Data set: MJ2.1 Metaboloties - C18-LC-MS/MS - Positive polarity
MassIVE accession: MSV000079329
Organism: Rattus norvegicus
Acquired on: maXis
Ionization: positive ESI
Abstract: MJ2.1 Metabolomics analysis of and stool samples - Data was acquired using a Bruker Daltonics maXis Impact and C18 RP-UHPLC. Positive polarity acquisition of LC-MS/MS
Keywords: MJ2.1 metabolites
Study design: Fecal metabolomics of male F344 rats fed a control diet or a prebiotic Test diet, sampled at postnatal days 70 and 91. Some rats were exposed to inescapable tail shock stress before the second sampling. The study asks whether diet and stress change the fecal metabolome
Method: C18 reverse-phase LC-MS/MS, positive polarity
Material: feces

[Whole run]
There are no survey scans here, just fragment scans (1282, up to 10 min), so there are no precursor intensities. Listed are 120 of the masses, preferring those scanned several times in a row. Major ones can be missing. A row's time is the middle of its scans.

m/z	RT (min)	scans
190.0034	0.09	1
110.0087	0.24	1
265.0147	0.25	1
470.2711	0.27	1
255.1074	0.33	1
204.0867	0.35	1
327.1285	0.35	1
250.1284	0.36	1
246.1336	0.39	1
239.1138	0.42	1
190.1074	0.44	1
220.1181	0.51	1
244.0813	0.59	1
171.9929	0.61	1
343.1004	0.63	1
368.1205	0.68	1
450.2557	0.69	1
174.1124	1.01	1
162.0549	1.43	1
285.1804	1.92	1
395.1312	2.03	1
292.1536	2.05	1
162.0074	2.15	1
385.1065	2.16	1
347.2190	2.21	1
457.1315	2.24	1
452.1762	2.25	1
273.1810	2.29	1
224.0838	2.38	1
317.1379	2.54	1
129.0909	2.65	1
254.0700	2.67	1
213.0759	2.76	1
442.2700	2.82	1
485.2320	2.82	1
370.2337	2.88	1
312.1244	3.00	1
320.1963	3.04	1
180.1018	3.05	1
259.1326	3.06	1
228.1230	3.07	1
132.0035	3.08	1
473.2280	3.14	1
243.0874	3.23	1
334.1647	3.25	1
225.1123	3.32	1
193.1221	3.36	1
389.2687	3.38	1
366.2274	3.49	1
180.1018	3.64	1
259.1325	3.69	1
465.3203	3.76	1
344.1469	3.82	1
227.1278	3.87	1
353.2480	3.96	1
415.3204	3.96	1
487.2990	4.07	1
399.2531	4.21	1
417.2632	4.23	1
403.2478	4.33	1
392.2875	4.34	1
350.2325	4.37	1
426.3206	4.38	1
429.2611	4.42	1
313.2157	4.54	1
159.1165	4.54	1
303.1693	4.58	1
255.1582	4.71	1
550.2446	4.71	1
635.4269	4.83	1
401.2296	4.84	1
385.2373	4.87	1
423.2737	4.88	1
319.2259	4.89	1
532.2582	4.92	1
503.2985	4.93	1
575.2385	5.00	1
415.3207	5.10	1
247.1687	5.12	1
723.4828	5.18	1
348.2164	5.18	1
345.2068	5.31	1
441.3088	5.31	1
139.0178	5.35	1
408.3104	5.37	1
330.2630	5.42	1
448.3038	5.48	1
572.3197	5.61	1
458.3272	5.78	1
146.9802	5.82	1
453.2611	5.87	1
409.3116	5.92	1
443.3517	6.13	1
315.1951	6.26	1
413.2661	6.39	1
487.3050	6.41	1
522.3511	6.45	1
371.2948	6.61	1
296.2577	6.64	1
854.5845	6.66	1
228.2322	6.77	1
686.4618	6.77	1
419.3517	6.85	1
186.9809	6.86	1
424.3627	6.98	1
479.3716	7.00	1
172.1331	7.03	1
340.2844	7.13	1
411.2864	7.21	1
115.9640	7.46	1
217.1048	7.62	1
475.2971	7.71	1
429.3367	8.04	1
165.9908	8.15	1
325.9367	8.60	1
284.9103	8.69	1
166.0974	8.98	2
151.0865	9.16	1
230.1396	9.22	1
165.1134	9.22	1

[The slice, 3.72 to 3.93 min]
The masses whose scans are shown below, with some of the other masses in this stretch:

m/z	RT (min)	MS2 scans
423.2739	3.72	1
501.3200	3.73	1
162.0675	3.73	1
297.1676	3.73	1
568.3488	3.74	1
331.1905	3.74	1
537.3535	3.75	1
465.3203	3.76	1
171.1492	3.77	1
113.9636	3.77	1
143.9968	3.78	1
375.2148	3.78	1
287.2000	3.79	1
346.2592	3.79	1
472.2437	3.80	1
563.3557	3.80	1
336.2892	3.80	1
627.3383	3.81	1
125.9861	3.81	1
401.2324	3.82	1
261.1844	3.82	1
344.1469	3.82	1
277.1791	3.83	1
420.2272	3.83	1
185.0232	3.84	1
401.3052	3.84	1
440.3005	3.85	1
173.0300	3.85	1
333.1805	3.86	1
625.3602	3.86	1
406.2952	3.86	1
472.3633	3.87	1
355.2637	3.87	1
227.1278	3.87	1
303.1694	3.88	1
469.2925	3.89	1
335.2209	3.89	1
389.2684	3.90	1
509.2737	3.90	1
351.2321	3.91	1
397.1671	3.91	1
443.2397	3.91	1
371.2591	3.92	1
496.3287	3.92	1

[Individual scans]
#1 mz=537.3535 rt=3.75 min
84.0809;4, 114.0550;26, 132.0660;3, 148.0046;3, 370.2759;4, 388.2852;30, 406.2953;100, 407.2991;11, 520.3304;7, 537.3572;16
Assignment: Tentative formulas, best first: C29H49N2O7+, score 0.87. Under C29H49N2O7+: assigned product ions: 406.2953 C24H40NO4+, 388.2852 C24H38NO3+, 370.2759 C24H36NO2+, 114.0550 C5H8NO2+.

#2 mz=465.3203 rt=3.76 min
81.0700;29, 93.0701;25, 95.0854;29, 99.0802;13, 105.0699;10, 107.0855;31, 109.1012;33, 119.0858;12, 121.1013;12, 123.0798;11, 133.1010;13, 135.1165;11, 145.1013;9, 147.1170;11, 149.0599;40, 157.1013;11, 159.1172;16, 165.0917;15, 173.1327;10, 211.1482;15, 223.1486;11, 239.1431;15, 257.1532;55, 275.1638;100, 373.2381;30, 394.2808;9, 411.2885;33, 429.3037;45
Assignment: Tentatively Ecdysone, CC(C(O)CCC(C)(C)O)C1CCC2(O)C3=CC(=O)C4CC(O)C(O)CC4(C)C3CCC12C or a related isomer (C27H44O6, [M+H]+). Class: Steroids and steroid derivatives.
Structure candidates for C27H44O6 [M+H]+, most likely first: Ecdysone, CC(C(O)CCC(C)(C)O)C1CCC2(O)C3=CC(=O)C4CC(O)C(O)CC4(C)C3CCC12C, p=0.27; CC(C)(O)CCC(O)C(C)(O)C1CCC2C3=CC(=O)C4CC(O)C(O)CC4(C)C3CCC21C, p=0.06; Ponasterone A, CC(C)CCC(O)C(C)(O)C1CCC2(O)C3=CC(=O)C4CC(O)C(O)CC4(C)C3CCC12C, p=0.05; CC(C(O)CCC(C)(C)O)C1CCC2(O)C3=CCC4CC(O)C(O)C(=O)C4(C)C3CCC12C, p=0.03; other, p=0.59
Peak formulas, by exact mass: 411.2885 C27H39O3+; 275.1638 C17H23O3+; 239.1431 C17H19O+; 223.1486 C17H19+; 211.1482 C16H19+; 173.1327 C13H17+; 165.0917 C10H13O2+; 159.1172 C12H15+; 157.1013 C12H13+; 149.0599 C9H9O2+; 147.1170 C11H15+; 145.1013 C11H13+; 135.1165 C10H15+; 133.1010 C10H13+; 123.0798 C8H11O+; 121.1013 C9H13+; 119.0858 C9H11+; 109.1012 C8H13+; 107.0855 C8H11+; 105.0699 C8H9+; 99.0802 C6H11O+; 95.0854 C7H11+; 93.0701 C7H9+; 81.0700 C6H9+

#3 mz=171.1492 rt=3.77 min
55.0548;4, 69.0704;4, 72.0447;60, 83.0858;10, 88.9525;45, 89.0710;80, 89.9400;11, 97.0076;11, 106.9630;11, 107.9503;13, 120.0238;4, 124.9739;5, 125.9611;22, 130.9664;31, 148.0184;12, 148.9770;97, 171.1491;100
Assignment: Ion formula C9H19N2O+; adduct and structure open. Some main peaks are unassigned, so the spectrum may be mixed.

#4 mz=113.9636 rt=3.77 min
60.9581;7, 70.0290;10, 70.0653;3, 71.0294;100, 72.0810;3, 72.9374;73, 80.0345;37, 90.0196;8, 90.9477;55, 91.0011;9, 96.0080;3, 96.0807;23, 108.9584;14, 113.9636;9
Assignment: Probably not a sample metabolite as such: iron adduct ion, FeC2H4NO+. This scan alone may not settle the call.

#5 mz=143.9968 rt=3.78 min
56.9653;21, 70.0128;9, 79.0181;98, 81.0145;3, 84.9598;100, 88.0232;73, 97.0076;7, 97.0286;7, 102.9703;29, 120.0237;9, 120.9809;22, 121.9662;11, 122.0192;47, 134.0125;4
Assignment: By mass alone: 97.0286 C5H5O2+, 79.0181 C5H3O+.

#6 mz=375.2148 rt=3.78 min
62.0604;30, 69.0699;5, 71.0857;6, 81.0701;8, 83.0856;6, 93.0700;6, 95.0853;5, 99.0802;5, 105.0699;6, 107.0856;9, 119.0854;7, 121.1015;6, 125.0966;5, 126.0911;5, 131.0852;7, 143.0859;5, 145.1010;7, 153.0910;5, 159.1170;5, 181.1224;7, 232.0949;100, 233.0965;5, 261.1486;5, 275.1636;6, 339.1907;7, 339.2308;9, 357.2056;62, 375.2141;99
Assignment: Tentative composition C20H32NaO5+. This scan alone may not settle the call.

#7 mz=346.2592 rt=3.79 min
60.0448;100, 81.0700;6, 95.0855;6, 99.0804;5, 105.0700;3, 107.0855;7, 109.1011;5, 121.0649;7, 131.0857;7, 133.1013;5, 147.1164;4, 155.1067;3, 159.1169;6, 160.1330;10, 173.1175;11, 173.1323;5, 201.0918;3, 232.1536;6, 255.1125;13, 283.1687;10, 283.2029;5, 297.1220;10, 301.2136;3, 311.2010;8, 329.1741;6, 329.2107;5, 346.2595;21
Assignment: Ion formula C18H36NO5+; adduct and structure open.
Peak formulas, by exact mass: 346.2595 C18H36NO5+ (precursor); 232.1536 C11H22NO4+; 173.1323 C13H17+; 173.1175 C9H17O3+; 160.1330 C8H18NO2+; 159.1169 C12H15+; 147.1164 C11H15+; 133.1013 C10H13+; 131.0857 C10H11+; 121.0649 C8H9O+; 109.1011 C8H13+; 107.0855 C8H11+; 99.0804 C6H11O+; 95.0855 C7H11+; 81.0700 C6H9+; 60.0448 C2H6NO+

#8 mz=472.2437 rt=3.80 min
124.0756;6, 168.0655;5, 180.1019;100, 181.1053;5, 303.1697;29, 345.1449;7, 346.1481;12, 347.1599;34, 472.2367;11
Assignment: Tentative composition C25H34N3O6+. Another ion of the same compound would help confirm this.
Peak formulas, by exact mass: 347.1599 C18H23N2O5+; 345.1449 C18H21N2O5+; 303.1697 C17H23N2O3+; 180.1019 C10H14NO2+; 168.0655 C8H10NO3+; 124.0756 C7H10NO+

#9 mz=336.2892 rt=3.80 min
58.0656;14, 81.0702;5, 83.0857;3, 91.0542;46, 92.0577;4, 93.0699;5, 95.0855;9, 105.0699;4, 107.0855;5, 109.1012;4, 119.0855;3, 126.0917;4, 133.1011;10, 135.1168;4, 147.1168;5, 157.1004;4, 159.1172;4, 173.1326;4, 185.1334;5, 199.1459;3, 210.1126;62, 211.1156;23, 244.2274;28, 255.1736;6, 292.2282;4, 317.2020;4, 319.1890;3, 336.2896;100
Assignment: Ion C21H38NO2+, likely [M]+ of C21H38NO2; structure open. Class: Benzene and substituted derivatives.
Structure candidates for C21H38NO2 [M]+, most likely first: C[N+](C)(CCCCCCCCCCC(O)CO)Cc1ccccc1 (in silico), p=0.21; other, p=0.79
Peak formulas, by exact mass: 336.2896 C21H38NO2+ (precursor); 292.2282 C18H30NO2+; 244.2274 C14H30NO2+; 173.1326 C13H17+; 159.1172 C12H15+; 157.1004 C12H13+; 147.1168 C11H15+; 135.1168 C10H15+; 133.1011 C10H13+; 126.0917 C7H12NO+; 119.0855 C9H11+; 109.1012 C8H13+; 107.0855 C8H11+; 105.0699 C8H9+; 95.0855 C7H11+; 93.0699 C7H9+; 91.0542 C7H7+; 83.0857 C6H11+; 81.0702 C6H9+; 58.0656 C3H8N+

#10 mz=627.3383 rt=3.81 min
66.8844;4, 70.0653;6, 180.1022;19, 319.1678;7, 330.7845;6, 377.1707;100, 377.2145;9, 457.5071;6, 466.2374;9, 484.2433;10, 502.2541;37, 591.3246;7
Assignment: Ion C33H47N4O8+, likely [M+H]+ of C33H46N4O8; structure open. This scan alone may not settle the call.
Peak formulas, by exact mass: 502.2541 C26H36N3O7+; 484.2433 C26H34N3O6+; 466.2374 C31H32NO3+; 377.1707 C19H25N2O6+; 180.1022 C10H14NO2+; 70.0653 C4H8N+

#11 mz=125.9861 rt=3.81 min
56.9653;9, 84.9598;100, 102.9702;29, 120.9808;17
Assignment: Probably not a sample metabolite as such: calcium adduct ion, CaC3H4NO2+.

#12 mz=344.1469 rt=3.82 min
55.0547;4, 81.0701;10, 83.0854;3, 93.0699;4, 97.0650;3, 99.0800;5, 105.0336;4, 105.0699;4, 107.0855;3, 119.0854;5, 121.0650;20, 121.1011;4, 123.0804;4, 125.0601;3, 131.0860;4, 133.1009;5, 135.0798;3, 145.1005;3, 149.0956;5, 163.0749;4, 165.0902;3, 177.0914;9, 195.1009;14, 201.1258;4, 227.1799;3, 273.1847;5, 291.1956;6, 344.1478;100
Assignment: Tentative composition C17H23NNaO5+.
Peak formulas, by exact mass: 344.1478 C17H23NNaO5+ (precursor); 201.1258 C12H18NaO+; 195.1009 C11H15O3+; 177.0914 C11H13O2+; 165.0902 C10H13O2+; 163.0749 C10H11O2+; 149.0956 C10H13O+; 145.1005 C11H13+; 135.0798 C9H11O+; 133.1009 C10H13+; 131.0860 C10H11+; 125.0601 C7H9O2+; 123.0804 C8H11O+; 121.1011 C9H13+; 121.0650 C8H9O+; 119.0854 C9H11+; 107.0855 C8H11+; 105.0699 C8H9+; 105.0336 C7H5O+; 99.0800 C6H11O+; 97.0650 C6H9O+; 93.0699 C7H9+; 83.0854 C6H11+; 81.0701 C6H9+; 55.0547 C4H7+

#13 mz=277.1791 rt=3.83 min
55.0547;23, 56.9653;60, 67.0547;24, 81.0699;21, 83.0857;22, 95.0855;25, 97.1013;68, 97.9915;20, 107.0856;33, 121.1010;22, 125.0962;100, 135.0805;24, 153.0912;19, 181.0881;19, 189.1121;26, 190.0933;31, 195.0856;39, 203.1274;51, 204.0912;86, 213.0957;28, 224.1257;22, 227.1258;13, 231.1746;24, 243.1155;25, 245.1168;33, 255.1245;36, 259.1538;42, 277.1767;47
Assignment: Ion formula C17H25O3+; adduct and structure open. Some main peaks are unassigned, so the spectrum may be mixed.

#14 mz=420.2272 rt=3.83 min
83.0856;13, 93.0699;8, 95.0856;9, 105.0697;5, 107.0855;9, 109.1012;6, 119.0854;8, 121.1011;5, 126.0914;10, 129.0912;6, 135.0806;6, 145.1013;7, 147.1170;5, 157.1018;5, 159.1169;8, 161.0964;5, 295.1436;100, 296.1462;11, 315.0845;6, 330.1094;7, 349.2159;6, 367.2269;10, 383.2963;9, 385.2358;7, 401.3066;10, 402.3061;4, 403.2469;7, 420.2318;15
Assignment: By mass alone: 159.1169 C12H15+, 157.1018 C12H13+, 147.1170 C11H15+, 145.1013 C11H13+, 135.0806 C9H11O+, 129.0912 C7H13O2+, 126.0914 C7H12NO+, 121.1011 C9H13+, 119.0854 C9H11+, 109.1012 C8H13+, 107.0855 C8H11+, 105.0697 C8H9+, 95.0856 C7H11+, 93.0699 C7H9+, 83.0856 C6H11+.

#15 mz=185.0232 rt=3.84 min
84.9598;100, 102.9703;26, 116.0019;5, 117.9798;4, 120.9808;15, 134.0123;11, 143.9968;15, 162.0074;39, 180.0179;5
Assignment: Probably not a sample metabolite as such: calcium adduct ion, CaC5H9N2O3+.

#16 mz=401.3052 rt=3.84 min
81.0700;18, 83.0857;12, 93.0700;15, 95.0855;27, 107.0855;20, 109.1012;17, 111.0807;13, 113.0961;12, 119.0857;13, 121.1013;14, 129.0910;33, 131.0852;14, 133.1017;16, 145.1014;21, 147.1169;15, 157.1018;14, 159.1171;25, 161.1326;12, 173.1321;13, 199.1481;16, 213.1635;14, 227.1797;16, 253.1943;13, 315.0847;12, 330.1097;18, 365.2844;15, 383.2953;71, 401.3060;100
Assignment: Level 3: related to the [M+H-2H2O]+ ion of cholic acid, CC(CCC(=O)O)C1CCC2C3C(O)CC4CC(O)CCC4(C)C3CC(O)C12C, with +C2H4 (+28.0313 Da). (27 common, 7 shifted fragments) Ion formula C26H41O3+. The link is tentative.
Peak formulas, by exact mass: 401.3060 C26H41O3+ (precursor); 383.2953 C26H39O2+; 365.2844 C26H37O+; 253.1943 C19H25+; 227.1797 C17H23+; 213.1635 C16H21+; 199.1481 C15H19+; 173.1321 C13H17+; 161.1326 C12H17+; 159.1171 C12H15+; 157.1018 C12H13+; 147.1169 C11H15+; 145.1014 C11H13+; 133.1017 C10H13+; 131.0852 C10H11+; 129.0910 C7H13O2+; 121.1013 C9H13+; 119.0857 C9H11+; 109.1012 C8H13+; 107.0855 C8H11+; 95.0855 C7H11+; 93.0700 C7H9+; 83.0857 C6H11+; 81.0700 C6H9+

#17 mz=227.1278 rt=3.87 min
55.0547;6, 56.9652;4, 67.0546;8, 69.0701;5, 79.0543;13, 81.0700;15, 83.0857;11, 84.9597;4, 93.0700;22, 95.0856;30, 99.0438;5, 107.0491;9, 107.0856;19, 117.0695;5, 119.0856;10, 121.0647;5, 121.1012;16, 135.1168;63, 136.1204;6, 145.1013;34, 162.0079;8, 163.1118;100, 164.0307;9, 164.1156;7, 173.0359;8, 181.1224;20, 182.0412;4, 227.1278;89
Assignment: Ion C12H19O4+, likely [M+H]+ of C12H18O4; structure open.
Peak formulas, by exact mass: 227.1278 C12H19O4+ (precursor); 181.1224 C11H17O2+; 163.1118 C11H15O+; 145.1013 C11H13+; 135.1168 C10H15+; 121.1012 C9H13+; 121.0647 C8H9O+; 119.0856 C9H11+; 117.0695 C9H9+; 107.0856 C8H11+; 107.0491 C7H7O+; 99.0438 C5H7O2+; 95.0856 C7H11+; 93.0700 C7H9+; 83.0857 C6H11+; 81.0700 C6H9+; 79.0543 C6H7+; 69.0701 C5H9+; 67.0546 C5H7+; 55.0547 C4H7+

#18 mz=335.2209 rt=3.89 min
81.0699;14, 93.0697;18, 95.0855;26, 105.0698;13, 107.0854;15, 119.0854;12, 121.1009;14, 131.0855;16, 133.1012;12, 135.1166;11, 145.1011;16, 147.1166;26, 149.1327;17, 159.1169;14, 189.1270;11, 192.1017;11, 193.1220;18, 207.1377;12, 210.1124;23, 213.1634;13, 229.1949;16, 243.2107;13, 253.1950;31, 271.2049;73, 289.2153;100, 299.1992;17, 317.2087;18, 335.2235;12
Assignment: Ion C20H31O4+, likely [M+H]+ of C20H30O4; structure open.
Structure candidates for C20H30O4 [M+H]+, most likely first: Agathic acid, C=C1CCC2C(C)(C(=O)O)CCCC2(C)C1CCC(C)=CC(=O)O, p=0.17; C=CC1(C)CC(O)C2(CCC3C(C)(C(=O)O)CCCC3(C)C2=O)C1, p=0.11; CC1(C(=O)O)CCCC2(C)C3CCC4CC3(CCC12)CC4C(=O)O, p=0.07; other, p=0.65
Peak formulas, by exact mass: 335.2235 C20H31O4+ (precursor); 299.1992 C20H27O2+; 289.2153 C19H29O2+; 271.2049 C19H27O+; 253.1950 C19H25+; 243.2107 C18H27+; 229.1949 C17H25+; 213.1634 C16H21+; 207.1377 C13H19O2+; 193.1220 C12H17O2+; 189.1270 C13H17O+; 159.1169 C12H15+; 149.1327 C11H17+; 147.1166 C11H15+; 145.1011 C11H13+; 135.1166 C10H15+; 133.1012 C10H13+; 131.0855 C10H11+; 121.1009 C9H13+; 119.0854 C9H11+; 107.0854 C8H11+; 105.0698 C8H9+; 95.0855 C7H11+; 93.0697 C7H9+; 81.0699 C6H9+

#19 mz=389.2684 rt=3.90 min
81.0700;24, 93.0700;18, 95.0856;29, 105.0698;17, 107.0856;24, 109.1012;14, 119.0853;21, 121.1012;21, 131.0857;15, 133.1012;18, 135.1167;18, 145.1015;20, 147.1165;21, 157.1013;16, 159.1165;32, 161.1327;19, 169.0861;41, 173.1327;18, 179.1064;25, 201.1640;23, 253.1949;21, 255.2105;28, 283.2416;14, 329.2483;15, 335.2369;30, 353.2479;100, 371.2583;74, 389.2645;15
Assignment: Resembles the [M+H-H2O]+ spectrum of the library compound (CC(C(O)CC(=O)O)C1CCC2C3C(O)CC4CC(O)CCC4(C)C3CCC12C, m/z 391.2843); the precursor differs by -H2. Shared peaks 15, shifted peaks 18. That gives C24H37O4+. The link is tentative.
Peak formulas, by exact mass: 389.2645 C24H37O4+ (precursor); 371.2583 C24H35O3+; 353.2479 C24H33O2+; 335.2369 C24H31O+; 283.2416 C21H31+; 255.2105 C19H27+; 253.1949 C19H25+; 201.1640 C15H21+; 179.1064 C11H15O2+; 173.1327 C13H17+; 169.0861 C9H13O3+; 161.1327 C12H17+; 159.1165 C12H15+; 157.1013 C12H13+; 147.1165 C11H15+; 145.1015 C11H13+; 135.1167 C10H15+; 133.1012 C10H13+; 131.0857 C10H11+; 121.1012 C9H13+; 119.0853 C9H11+; 109.1012 C8H13+; 107.0856 C8H11+; 105.0698 C8H9+; 95.0856 C7H11+; 93.0700 C7H9+

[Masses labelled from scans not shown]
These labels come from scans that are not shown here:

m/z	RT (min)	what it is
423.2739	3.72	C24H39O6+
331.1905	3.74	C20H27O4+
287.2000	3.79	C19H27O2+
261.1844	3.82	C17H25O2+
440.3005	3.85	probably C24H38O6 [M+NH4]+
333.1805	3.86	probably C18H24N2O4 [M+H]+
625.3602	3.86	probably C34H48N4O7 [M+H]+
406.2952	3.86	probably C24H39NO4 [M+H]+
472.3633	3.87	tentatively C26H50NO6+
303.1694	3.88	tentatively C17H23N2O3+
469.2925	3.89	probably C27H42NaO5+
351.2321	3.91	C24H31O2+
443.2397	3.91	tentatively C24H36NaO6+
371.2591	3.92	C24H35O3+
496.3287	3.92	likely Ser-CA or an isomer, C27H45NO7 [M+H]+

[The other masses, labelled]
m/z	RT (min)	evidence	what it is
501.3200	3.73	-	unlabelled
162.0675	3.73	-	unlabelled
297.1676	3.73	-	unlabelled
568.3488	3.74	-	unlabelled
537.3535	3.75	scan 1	unlabelled
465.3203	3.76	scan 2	tentatively Ecdysone or an isomer, C27H44O6 [M+H]+
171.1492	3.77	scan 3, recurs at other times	probably C9H19N2O+ (the spectrum may be mixed) (perhaps background, or a peak's tail)
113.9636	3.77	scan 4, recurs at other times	probably an iron adduct ion (perhaps background, or a peak's tail)
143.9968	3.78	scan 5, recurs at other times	unlabelled (perhaps background, or a peak's tail)
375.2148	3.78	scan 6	tentatively C20H32NaO5+
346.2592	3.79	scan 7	C18H36NO5+
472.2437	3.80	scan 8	tentatively C25H34N3O6+
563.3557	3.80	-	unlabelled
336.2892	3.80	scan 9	probably C21H38NO2 [M]+
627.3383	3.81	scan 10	probably C33H46N4O8 [M+H]+
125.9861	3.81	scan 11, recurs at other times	probably a calcium adduct ion (perhaps background, or a peak's tail)
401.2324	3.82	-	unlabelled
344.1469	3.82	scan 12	tentatively C17H23NNaO5+
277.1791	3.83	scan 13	probably C17H25O3+ (the spectrum may be mixed)
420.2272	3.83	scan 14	unlabelled
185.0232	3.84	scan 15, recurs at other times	probably a calcium adduct ion (perhaps background, or a peak's tail)
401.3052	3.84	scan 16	C26H41O3+
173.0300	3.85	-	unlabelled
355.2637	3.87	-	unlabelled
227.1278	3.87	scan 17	probably C12H18O4 [M+H]+
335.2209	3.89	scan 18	probably C20H30O4 [M+H]+
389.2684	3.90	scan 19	C24H37O4+
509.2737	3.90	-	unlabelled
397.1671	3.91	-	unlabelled